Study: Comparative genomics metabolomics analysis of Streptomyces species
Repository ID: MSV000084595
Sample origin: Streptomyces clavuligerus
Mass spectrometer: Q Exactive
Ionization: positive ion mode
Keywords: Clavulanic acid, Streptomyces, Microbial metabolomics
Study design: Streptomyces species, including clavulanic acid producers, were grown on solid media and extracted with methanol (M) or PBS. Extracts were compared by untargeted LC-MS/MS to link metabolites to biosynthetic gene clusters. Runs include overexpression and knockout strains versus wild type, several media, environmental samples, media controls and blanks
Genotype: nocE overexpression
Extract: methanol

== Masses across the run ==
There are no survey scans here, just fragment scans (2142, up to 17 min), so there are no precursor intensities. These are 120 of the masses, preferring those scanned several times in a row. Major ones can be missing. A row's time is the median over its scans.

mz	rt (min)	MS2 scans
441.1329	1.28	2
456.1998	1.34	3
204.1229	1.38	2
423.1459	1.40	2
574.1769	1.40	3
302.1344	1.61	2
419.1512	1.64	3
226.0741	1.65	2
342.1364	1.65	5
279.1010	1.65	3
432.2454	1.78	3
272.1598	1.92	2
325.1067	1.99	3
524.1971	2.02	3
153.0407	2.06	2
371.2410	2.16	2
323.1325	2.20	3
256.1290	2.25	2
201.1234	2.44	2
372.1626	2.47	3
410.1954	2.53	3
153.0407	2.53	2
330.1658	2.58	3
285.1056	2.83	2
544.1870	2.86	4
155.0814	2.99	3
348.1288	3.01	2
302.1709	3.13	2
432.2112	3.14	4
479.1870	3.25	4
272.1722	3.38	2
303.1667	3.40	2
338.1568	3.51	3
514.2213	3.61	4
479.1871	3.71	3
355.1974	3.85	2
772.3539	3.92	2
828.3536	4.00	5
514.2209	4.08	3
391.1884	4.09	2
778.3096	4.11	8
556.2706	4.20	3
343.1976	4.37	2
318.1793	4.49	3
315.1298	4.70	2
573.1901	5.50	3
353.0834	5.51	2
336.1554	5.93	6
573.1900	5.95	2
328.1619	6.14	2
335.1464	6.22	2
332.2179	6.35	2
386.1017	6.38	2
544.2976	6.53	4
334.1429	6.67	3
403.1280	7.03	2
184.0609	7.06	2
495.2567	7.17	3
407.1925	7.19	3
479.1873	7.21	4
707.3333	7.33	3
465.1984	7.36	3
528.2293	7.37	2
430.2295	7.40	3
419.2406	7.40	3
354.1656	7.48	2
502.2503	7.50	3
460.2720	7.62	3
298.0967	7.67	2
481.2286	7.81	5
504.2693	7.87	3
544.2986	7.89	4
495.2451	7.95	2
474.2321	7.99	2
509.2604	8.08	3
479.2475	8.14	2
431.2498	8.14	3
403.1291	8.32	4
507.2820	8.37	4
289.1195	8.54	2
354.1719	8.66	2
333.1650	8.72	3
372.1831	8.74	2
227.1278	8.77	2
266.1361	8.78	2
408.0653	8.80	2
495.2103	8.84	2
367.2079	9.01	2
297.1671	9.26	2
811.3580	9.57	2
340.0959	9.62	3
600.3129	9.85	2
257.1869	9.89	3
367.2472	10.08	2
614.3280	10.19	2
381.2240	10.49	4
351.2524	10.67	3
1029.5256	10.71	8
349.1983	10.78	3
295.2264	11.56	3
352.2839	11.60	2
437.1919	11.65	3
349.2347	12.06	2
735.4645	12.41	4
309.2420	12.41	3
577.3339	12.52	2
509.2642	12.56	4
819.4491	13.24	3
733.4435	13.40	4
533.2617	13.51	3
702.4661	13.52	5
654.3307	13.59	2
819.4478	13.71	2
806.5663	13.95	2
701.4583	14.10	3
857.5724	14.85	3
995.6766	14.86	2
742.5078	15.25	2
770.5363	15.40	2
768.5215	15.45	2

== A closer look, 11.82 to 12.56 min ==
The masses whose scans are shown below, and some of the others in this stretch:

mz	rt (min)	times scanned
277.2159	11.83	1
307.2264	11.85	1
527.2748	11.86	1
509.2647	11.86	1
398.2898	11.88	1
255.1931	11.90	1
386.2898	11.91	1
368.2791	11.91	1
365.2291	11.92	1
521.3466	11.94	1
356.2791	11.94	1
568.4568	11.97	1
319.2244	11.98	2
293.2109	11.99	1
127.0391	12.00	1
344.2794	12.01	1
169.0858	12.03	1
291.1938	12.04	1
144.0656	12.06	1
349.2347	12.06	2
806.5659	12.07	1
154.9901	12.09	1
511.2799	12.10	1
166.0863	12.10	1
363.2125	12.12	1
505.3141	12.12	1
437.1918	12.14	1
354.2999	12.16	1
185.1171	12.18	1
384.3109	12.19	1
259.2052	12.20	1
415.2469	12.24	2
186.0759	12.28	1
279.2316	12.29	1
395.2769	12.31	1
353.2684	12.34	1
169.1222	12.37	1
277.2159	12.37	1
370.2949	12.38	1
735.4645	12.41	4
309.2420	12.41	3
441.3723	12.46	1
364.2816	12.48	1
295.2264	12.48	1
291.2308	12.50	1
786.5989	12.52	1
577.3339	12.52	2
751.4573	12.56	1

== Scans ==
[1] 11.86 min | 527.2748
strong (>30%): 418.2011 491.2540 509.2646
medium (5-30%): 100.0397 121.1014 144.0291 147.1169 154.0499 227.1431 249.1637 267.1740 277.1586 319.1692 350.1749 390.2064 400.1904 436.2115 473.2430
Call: Ion C29H39N2O7+, likely [M+H]+ of C29H38N2O7; structure open.
Chance of each structure for C29H38N2O7 [M+H]+: 0.18 10-epi-hydroxymaltophilin, CCC1CC2CC3C4CC=CC(=O)NCCC(O)C5NC(=O)C(=C(O)C=CC4CC(=O)C3C2(O)C1C)C5=O; 0.82 none of these
Peak assignments: 509.2646 = C29H37N2O6+ (loss of H2O); 491.2540 = C29H35N2O5+ (loss of 2 H2O); 473.2430 = C29H33N2O4+ (loss of 3 H2O); 436.2115 = C26H30NO5+ (loss of C3H9NO2); 418.2011 = C26H28NO4+; 400.1904 = C26H26NO3+; 390.2064 = C25H28NO3+ (loss of C4H11NO4); 350.1749 = C22H24NO3+ (loss of C7H15NO4); 319.1692 = C22H23O2+; 277.1586 = C20H21O+; 267.1740 = C19H23O+; 249.1637 = C19H21+; 227.1431 = C16H19O+; 154.0499 = C7H8NO3+; 147.1169 = C11H15+; 144.0291 = C5H6NO4+; 121.1014 = C9H13+; 100.0397 = C4H6NO2+

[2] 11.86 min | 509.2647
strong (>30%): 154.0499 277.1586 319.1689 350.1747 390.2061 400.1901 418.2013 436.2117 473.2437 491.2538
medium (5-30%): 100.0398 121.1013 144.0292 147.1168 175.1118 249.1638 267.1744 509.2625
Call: Comes out with scan 1, and together they fit one molecule, C29H38N2O7, as [M+H]+ there and [M+H-H2O]+ here. That would make the ion C29H37N2O6+.
Peak assignments: 509.2625 = precursor; 491.2538 = C29H35N2O5+ (loss of H2O); 473.2437 = C29H33N2O4+ (loss of 2 H2O); 436.2117 = C26H30NO5+ (loss of C3H7NO); 418.2013 = C26H28NO4+ (loss of C3H9NO2); 400.1901 = C23H28O6+•; 390.2061 = C25H28NO3+ (loss of C4H9NO3); 350.1747 = C22H24NO3+ (loss of C7H13NO3); 319.1689 = C22H23O2+ (loss of C7H14N2O4); 277.1586 = C20H21O+; 267.1744 = C19H23O+; 249.1638 = C19H21+; 175.1118 = C12H15O+; 154.0499 = C7H8NO3+; 147.1168 = C11H15+; 144.0292 = C5H6NO4+; 121.1013 = C9H13+; 100.0398 = C4H6NO2+

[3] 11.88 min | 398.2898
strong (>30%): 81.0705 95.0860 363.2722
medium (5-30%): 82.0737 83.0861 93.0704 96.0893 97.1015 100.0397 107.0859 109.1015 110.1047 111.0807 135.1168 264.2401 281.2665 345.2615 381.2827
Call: Composition C22H40NO5+; not identified further. This scan alone may not settle the call.

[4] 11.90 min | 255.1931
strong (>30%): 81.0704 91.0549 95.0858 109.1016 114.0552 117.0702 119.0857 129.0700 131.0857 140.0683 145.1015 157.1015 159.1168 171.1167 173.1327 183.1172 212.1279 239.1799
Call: No confident formula. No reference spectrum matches.

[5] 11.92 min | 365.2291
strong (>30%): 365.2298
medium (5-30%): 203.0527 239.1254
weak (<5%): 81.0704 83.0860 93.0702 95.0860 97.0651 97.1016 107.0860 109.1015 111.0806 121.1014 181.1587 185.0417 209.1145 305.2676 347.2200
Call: Small ions: 121.1014 C9H13+, 111.0806 C7H11O+, 109.1015 C8H13+, 107.0860 C8H11+, 97.1016 C7H13+, 97.0651 C6H9O+, 95.0860 C7H11+, 93.0702 C7H9+, 83.0860 C6H11+, 81.0704 C6H9+. No confident formula. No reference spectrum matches.

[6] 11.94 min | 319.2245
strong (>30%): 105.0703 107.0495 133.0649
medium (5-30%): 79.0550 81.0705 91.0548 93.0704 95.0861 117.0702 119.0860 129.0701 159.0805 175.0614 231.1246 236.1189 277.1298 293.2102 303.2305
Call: Best ion formula, uncertain: C20H31O3+.
Peak assignments: 159.0805 = C11H11O+ (loss of C9H20O2); 133.0649 = C9H9O+ (loss of C11H22O2); 129.0701 = C10H9+ (loss of C10H22O3); 119.0860 = C9H11+; 117.0702 = C9H9+; 107.0495 = C7H7O+; 105.0703 = C8H9+; 95.0861 = C7H11+; 93.0704 = C7H9+; 91.0548 = C7H7+; 81.0705 = C6H9+; 79.0550 = C6H7+

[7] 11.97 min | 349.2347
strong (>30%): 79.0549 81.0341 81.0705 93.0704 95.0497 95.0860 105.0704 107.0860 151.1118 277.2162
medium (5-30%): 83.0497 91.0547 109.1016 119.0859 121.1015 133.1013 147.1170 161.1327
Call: Ion C19H34NaO4+, likely [M+Na]+ of C19H34O4; structure open. Class: Fatty Acyls. Another ion of the same compound would help confirm this.
Peak assignments: 277.2162 = C18H29O2+; 161.1327 = C12H17+; 151.1118 = C10H15O+ (loss of C9H19NaO3); 147.1170 = C11H15+; 133.1013 = C10H13+; 121.1015 = C9H13+; 119.0859 = C9H11+; 109.1016 = C8H13+; 107.0860 = C8H11+; 105.0704 = C8H9+; 95.0860 = C7H11+; 95.0497 = C6H7O+; 93.0704 = C7H9+; 91.0547 = C7H7+; 83.0497 = C5H7O+; 81.0705 = C6H9+; 81.0341 = C5H5O+; 79.0549 = C6H7+

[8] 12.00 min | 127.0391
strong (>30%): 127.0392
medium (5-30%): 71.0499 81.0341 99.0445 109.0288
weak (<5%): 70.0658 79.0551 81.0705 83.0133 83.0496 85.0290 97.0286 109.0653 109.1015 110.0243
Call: Composition C6H7O3+; not identified further.
Peak assignments: 127.0392 = precursor; 109.0288 = C6H5O2+ (loss of H2O); 99.0445 = C5H7O2+ (loss of CO); 85.0290 = C4H5O2+ (loss of C2H2O); 83.0496 = C5H7O+ (loss of CO2); 83.0133 = C4H3O2+ (loss of C2H4O); 81.0341 = C5H5O+ (loss of CH2O2); 71.0499 = C4H7O+ (loss of C2O2)

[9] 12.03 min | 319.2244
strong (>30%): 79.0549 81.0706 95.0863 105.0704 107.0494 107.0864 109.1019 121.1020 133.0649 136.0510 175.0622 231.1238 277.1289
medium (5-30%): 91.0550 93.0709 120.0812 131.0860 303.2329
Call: Small ions: 121.1020 C9H13+, 109.1019 C8H13+, 107.0494 C7H7O+, 105.0704 C8H9+, 81.0706 C6H9+, 79.0549 C6H7+. No confident formula. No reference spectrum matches.

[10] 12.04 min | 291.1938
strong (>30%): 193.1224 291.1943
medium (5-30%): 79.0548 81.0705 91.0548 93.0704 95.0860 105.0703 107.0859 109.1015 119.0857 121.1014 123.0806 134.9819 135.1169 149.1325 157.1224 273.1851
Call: Precursor loses H2O to 273.1851. Small ions: 157.1224 C9H17O2+, 149.1325 C11H17+, 135.1169 C10H15+, 123.0806 C8H11O+, 121.1014 C9H13+, 119.0857 C9H11+, 109.1015 C8H13+, 107.0859 C8H11+, 95.0860 C7H11+, 93.0704 C7H9+, 91.0548 C7H7+, 81.0705 C6H9+, 79.0548 C6H7+. No confident formula. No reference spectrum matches.

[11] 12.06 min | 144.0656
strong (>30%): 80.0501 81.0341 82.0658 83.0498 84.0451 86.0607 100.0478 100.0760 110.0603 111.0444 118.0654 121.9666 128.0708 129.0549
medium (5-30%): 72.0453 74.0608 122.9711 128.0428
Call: Composition C6H10NO3+; not identified further.

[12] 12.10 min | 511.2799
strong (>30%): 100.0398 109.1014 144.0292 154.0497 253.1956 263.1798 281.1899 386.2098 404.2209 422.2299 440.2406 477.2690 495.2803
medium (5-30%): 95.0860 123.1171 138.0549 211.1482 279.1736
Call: Ion C29H39N2O6+, likely [M+H]+ of C29H38N2O6; structure open.
Peak assignments: 404.2209 = C23H32O6+•; 386.2098 = C23H30O5+•; 281.1899 = C20H25O+; 263.1798 = C20H23+; 253.1956 = C19H25+; 211.1482 = C16H19+; 154.0497 = C7H8NO3+; 144.0292 = C5H6NO4+; 138.0549 = C7H8NO2+; 123.1171 = C9H15+; 109.1014 = C8H13+; 100.0398 = C4H6NO2+; 95.0860 = C7H11+

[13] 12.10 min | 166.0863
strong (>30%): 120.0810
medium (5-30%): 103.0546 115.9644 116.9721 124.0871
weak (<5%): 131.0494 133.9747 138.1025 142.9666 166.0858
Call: [M+H]+ of C9H11NO2; probably Phenylalanine, NC(Cc1ccccc1)C(=O)O or a near isomer. Class: Carboxylic acids and derivatives.
Chance of each structure for C9H11NO2 [M+H]+: 0.46 Phenylalanine, NC(Cc1ccccc1)C(=O)O; 0.54 none of these
Peak assignments: 166.0858 = precursor; 120.0810 = C8H10N+ (loss of CH2O2); 103.0546 = C8H7+ (loss of CH5NO2)

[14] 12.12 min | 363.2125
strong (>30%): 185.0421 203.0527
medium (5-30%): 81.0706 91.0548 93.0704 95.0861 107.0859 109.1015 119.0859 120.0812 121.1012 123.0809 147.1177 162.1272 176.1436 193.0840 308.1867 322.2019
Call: Small ions: 147.1177 C11H15+, 123.0809 C8H11O+, 121.1012 C9H13+, 120.0812 C8H10N+, 119.0859 C9H11+, 109.1015 C8H13+, 107.0859 C8H11+, 95.0861 C7H11+, 93.0704 C7H9+, 91.0548 C7H7+, 81.0706 C6H9+. No confident formula. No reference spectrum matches.

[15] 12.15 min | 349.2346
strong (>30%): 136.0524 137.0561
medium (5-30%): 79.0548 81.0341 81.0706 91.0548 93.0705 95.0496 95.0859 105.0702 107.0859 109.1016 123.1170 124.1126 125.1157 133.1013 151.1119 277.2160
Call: Best ion formula, uncertain: C19H34NaO4+. Another ion of the same compound would help confirm this.
Peak assignments: 277.2160 = C18H29O2+; 151.1119 = C10H15O+ (loss of C9H19NaO3); 136.0524 = C8H8O2+•; 133.1013 = C10H13+; 123.1170 = C9H15+; 109.1016 = C8H13+; 107.0859 = C8H11+; 105.0702 = C8H9+; 95.0859 = C7H11+; 95.0496 = C6H7O+; 93.0705 = C7H9+; 91.0548 = C7H7+; 81.0706 = C6H9+; 81.0341 = C5H5O+; 79.0548 = C6H7+

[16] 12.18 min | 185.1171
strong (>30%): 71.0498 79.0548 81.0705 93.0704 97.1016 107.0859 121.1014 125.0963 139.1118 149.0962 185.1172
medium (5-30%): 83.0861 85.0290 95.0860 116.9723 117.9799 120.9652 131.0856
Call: Composition C10H17O3+; not identified further.
Peak assignments: 185.1172 = precursor; 149.0962 = C10H13O+ (loss of 2 H2O); 139.1118 = C9H15O+ (loss of CH2O2); 131.0856 = C10H11+ (loss of 3 H2O); 125.0963 = C8H13O+ (loss of C2H4O2); 121.1014 = C9H13+ (loss of CH2O2 + H2O); 107.0859 = C8H11+ (loss of C2H6O3); 97.1016 = C7H13+ (loss of C3H4O3); 95.0860 = C7H11+ (loss of C3H6O3); 93.0704 = C7H9+ (loss of C3H8O3); 85.0290 = C4H5O2+ (loss of C6H12O); 83.0861 = C6H11+ (loss of C4H6O3); 81.0705 = C6H9+ (loss of C4H8O3); 79.0548 = C6H7+ (loss of C4H10O3); 71.0498 = C4H7O+ (loss of C6H10O2)

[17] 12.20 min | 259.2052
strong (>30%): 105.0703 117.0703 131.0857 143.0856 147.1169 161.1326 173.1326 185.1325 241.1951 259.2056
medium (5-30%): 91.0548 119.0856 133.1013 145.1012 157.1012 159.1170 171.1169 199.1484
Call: Composition C18H27O+; not identified further. Class: Fatty Acyls.
Peak assignments: 259.2056 = precursor; 241.1951 = C18H25+ (loss of H2O); 199.1484 = C15H19+ (loss of C3H8O); 185.1325 = C14H17+ (loss of C4H10O); 173.1326 = C13H17+ (loss of C5H10O); 171.1169 = C13H15+ (loss of C5H12O); 161.1326 = C12H17+ (loss of C6H10O); 159.1170 = C12H15+ (loss of C6H12O); 157.1012 = C12H13+ (loss of C6H14O); 147.1169 = C11H15+ (loss of C7H12O); 145.1012 = C11H13+ (loss of C7H14O); 143.0856 = C11H11+ (loss of C7H16O); 133.1013 = C10H13+ (loss of C8H14O); 131.0857 = C10H11+ (loss of C8H16O); 119.0856 = C9H11+ (loss of C9H16O); 117.0703 = C9H9+ (loss of C9H18O); 105.0703 = C8H9+ (loss of C10H18O); 91.0548 = C7H7+ (loss of C11H20O)

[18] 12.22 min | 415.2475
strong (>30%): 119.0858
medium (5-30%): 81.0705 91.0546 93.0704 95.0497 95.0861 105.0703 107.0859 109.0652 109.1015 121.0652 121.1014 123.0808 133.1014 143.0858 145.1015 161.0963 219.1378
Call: Composition C25H35O5+; not identified further.
Peak assignments: 219.1378 = C14H19O2+ (loss of C11H16O3); 161.0963 = C11H13O+; 145.1015 = C11H13+; 143.0858 = C11H11+; 133.1014 = C10H13+; 123.0808 = C8H11O+; 121.1014 = C9H13+; 121.0652 = C8H9O+; 119.0858 = C9H11+; 109.1015 = C8H13+; 109.0652 = C7H9O+; 107.0859 = C8H11+; 105.0703 = C8H9+; 95.0861 = C7H11+; 95.0497 = C6H7O+; 93.0704 = C7H9+; 91.0546 = C7H7+; 81.0705 = C6H9+

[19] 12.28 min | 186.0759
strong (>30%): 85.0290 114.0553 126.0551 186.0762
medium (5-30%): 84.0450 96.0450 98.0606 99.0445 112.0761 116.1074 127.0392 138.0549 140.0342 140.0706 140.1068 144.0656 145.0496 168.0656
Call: Composition C8H12NO4+; not identified further.
Peak assignments: 186.0762 = precursor; 168.0656 = C8H10NO3+ (loss of H2O); 145.0496 = C6H9O4+ (loss of C2H3N); 144.0656 = C6H10NO3+ (loss of C2H2O); 140.0706 = C7H10NO2+ (loss of CH2O2); 140.0342 = C6H6NO3+ (loss of C2H6O); 138.0549 = C7H8NO2+ (loss of CH4O2); 127.0392 = C6H7O3+ (loss of C2H5NO); 126.0551 = C6H8NO2+ (loss of C2H4O2); 114.0553 = C5H8NO2+ (loss of C3H4O2); 112.0761 = C6H10NO+ (loss of C2H2O3); 99.0445 = C5H7O2+ (loss of C3H5NO2); 98.0606 = C5H8NO+ (loss of C3H4O3); 96.0450 = C5H6NO+ (loss of C3H6O3); 85.0290 = C4H5O2+ (loss of C4H7NO2); 84.0450 = C4H6NO+ (loss of C4H6O3)

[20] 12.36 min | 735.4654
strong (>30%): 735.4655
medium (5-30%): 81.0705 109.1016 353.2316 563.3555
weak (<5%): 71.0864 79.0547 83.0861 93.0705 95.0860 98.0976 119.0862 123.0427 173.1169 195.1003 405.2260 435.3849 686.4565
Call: Best ion formula, uncertain: C41H67O11+. This scan alone may not settle the call.
Peak assignments: 735.4655 = precursor; 435.3849 = C28H51O3+; 173.1169 = C9H17O3+; 119.0862 = C9H11+; 109.1016 = C8H13+; 95.0860 = C7H11+; 93.0705 = C7H9+; 83.0861 = C6H11+; 81.0705 = C6H9+; 79.0547 = C6H7+; 71.0864 = C5H11+

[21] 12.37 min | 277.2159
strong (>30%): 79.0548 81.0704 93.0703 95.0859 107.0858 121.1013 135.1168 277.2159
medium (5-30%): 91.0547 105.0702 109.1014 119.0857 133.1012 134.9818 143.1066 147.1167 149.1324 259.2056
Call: Composition C18H29O2+; not identified further.
Peak assignments: 277.2159 = precursor; 259.2056 = C18H27O+ (loss of H2O); 149.1324 = C11H17+ (loss of C7H12O2); 147.1167 = C11H15+ (loss of C7H14O2); 143.1066 = C8H15O2+ (loss of C10H14); 135.1168 = C10H15+ (loss of C8H14O2); 133.1012 = C10H13+ (loss of C8H16O2); 121.1013 = C9H13+ (loss of C9H16O2); 119.0857 = C9H11+ (loss of C9H18O2); 109.1014 = C8H13+ (loss of C10H16O2); 107.0858 = C8H11+ (loss of C10H18O2); 105.0702 = C8H9+ (loss of C10H20O2); 95.0859 = C7H11+ (loss of C11H18O2); 93.0703 = C7H9+ (loss of C11H20O2); 91.0547 = C7H7+ (loss of C11H22O2); 81.0704 = C6H9+ (loss of C12H20O2); 79.0548 = C6H7+ (loss of C12H22O2)

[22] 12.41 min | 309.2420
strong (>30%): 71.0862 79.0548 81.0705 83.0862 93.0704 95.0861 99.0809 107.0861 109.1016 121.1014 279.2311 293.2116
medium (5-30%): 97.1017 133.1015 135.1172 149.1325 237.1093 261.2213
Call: Composition C19H33O3+; not identified further.
Peak assignments: 293.2116 = C18H29O3+ (loss of CH4); 261.2213 = C18H29O+ (loss of CH4O2); 149.1325 = C11H17+ (loss of C8H16O3); 135.1172 = C10H15+ (loss of C9H18O3); 133.1015 = C10H13+ (loss of C9H20O3); 121.1014 = C9H13+ (loss of C10H20O3); 109.1016 = C8H13+; 107.0861 = C8H11+; 99.0809 = C6H11O+; 97.1017 = C7H13+; 95.0861 = C7H11+; 93.0704 = C7H9+; 83.0862 = C6H11+; 81.0705 = C6H9+; 79.0548 = C6H7+; 71.0862 = C5H11+

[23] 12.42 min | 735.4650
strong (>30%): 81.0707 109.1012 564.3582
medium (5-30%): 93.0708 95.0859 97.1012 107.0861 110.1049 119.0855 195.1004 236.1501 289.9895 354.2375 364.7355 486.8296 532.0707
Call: Best ion formula, uncertain: C41H67O11+. This scan alone may not settle the call.

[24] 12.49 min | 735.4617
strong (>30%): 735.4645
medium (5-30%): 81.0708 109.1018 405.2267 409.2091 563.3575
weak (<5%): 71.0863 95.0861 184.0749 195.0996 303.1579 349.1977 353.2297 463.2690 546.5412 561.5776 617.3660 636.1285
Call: Small ions: 109.1018 C8H13+, 95.0861 C7H11+. No confident formula. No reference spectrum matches.

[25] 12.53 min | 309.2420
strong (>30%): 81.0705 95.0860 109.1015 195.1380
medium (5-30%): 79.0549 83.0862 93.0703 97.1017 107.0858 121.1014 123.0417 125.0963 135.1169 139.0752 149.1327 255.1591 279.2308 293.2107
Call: Composition C19H33O3+; not identified further.
Peak assignments: 195.1380 = C12H19O2+ (loss of C7H14O); 149.1327 = C11H17+ (loss of C8H16O3); 139.0752 = C8H11O2+ (loss of C11H22O); 135.1169 = C10H15+ (loss of C9H18O3); 125.0963 = C8H13O+ (loss of C11H20O2); 121.1014 = C9H13+ (loss of C10H20O3); 109.1015 = C8H13+; 107.0858 = C8H11+; 97.1017 = C7H13+; 95.0860 = C7H11+; 93.0703 = C7H9+; 83.0862 = C6H11+; 81.0705 = C6H9+; 79.0549 = C6H7+

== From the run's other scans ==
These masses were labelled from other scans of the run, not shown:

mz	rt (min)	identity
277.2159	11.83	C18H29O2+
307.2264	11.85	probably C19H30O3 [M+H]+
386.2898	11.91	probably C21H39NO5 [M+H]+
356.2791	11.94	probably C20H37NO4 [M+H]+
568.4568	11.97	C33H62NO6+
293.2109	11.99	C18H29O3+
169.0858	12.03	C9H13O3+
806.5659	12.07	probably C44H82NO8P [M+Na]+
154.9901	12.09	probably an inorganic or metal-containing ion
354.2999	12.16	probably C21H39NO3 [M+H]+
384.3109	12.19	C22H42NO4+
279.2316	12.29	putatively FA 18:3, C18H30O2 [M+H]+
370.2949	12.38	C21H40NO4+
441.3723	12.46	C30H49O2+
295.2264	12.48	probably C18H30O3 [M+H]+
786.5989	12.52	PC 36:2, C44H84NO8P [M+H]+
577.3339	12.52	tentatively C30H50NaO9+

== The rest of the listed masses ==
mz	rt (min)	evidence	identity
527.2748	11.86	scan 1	probably C29H38N2O7 [M+H]+
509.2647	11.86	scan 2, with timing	probably [M+H-H2O]+ of the molecule that gives 527.2748 (C29H38N2O7)
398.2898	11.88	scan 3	probably C22H40NO5+
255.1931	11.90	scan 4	no label
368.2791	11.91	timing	probably [M+H-H2O]+ of the molecule that gives 386.2898 (C21H39NO5)
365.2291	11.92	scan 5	no label
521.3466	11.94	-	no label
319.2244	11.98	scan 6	tentatively C20H31O3+
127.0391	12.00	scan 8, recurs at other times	C6H7O3+ (perhaps background, or a peak's tail)
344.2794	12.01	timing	probably [M+NH4]+ of the molecule that gives 349.2347 (C19H34O4)
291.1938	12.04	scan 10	no label
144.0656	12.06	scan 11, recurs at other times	probably C6H10NO3+ (perhaps background, or a peak's tail)
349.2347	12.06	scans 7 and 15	probably C19H34O4 [M+Na]+
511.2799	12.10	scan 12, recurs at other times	probably C29H38N2O6 [M+H]+ (perhaps background, or a peak's tail)
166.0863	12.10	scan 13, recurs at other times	likely Phenylalanine or an isomer, C9H11NO2 [M+H]+ (perhaps background, or a peak's tail)
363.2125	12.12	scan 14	no label
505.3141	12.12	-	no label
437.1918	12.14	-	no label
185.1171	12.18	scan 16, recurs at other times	C10H17O3+ (perhaps background, or a peak's tail)
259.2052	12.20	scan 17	C18H27O+
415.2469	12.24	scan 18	C25H35O5+
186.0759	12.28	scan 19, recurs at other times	C8H12NO4+ (perhaps background, or a peak's tail)
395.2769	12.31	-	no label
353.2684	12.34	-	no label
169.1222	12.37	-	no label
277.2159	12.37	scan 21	C18H29O2+
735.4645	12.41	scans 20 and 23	tentatively C41H67O11+
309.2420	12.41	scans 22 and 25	C19H33O3+
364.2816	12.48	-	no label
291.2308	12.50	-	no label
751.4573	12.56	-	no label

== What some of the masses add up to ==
- At 11.86 min, 2 masses probably come from one molecule, C29H38N2O7: 527.2748 [M+H]+ and 509.2647 [M+H-H2O]+.
- At 11.91 min, 2 masses probably come from one molecule, C21H39NO5: 386.2898 [M+H]+ and 368.2791 [M+H-H2O]+.
- At 12.06 min, 2 masses probably come from one molecule, C19H34O4: 349.2347 [M+Na]+ and 344.2794 [M+NH4]+.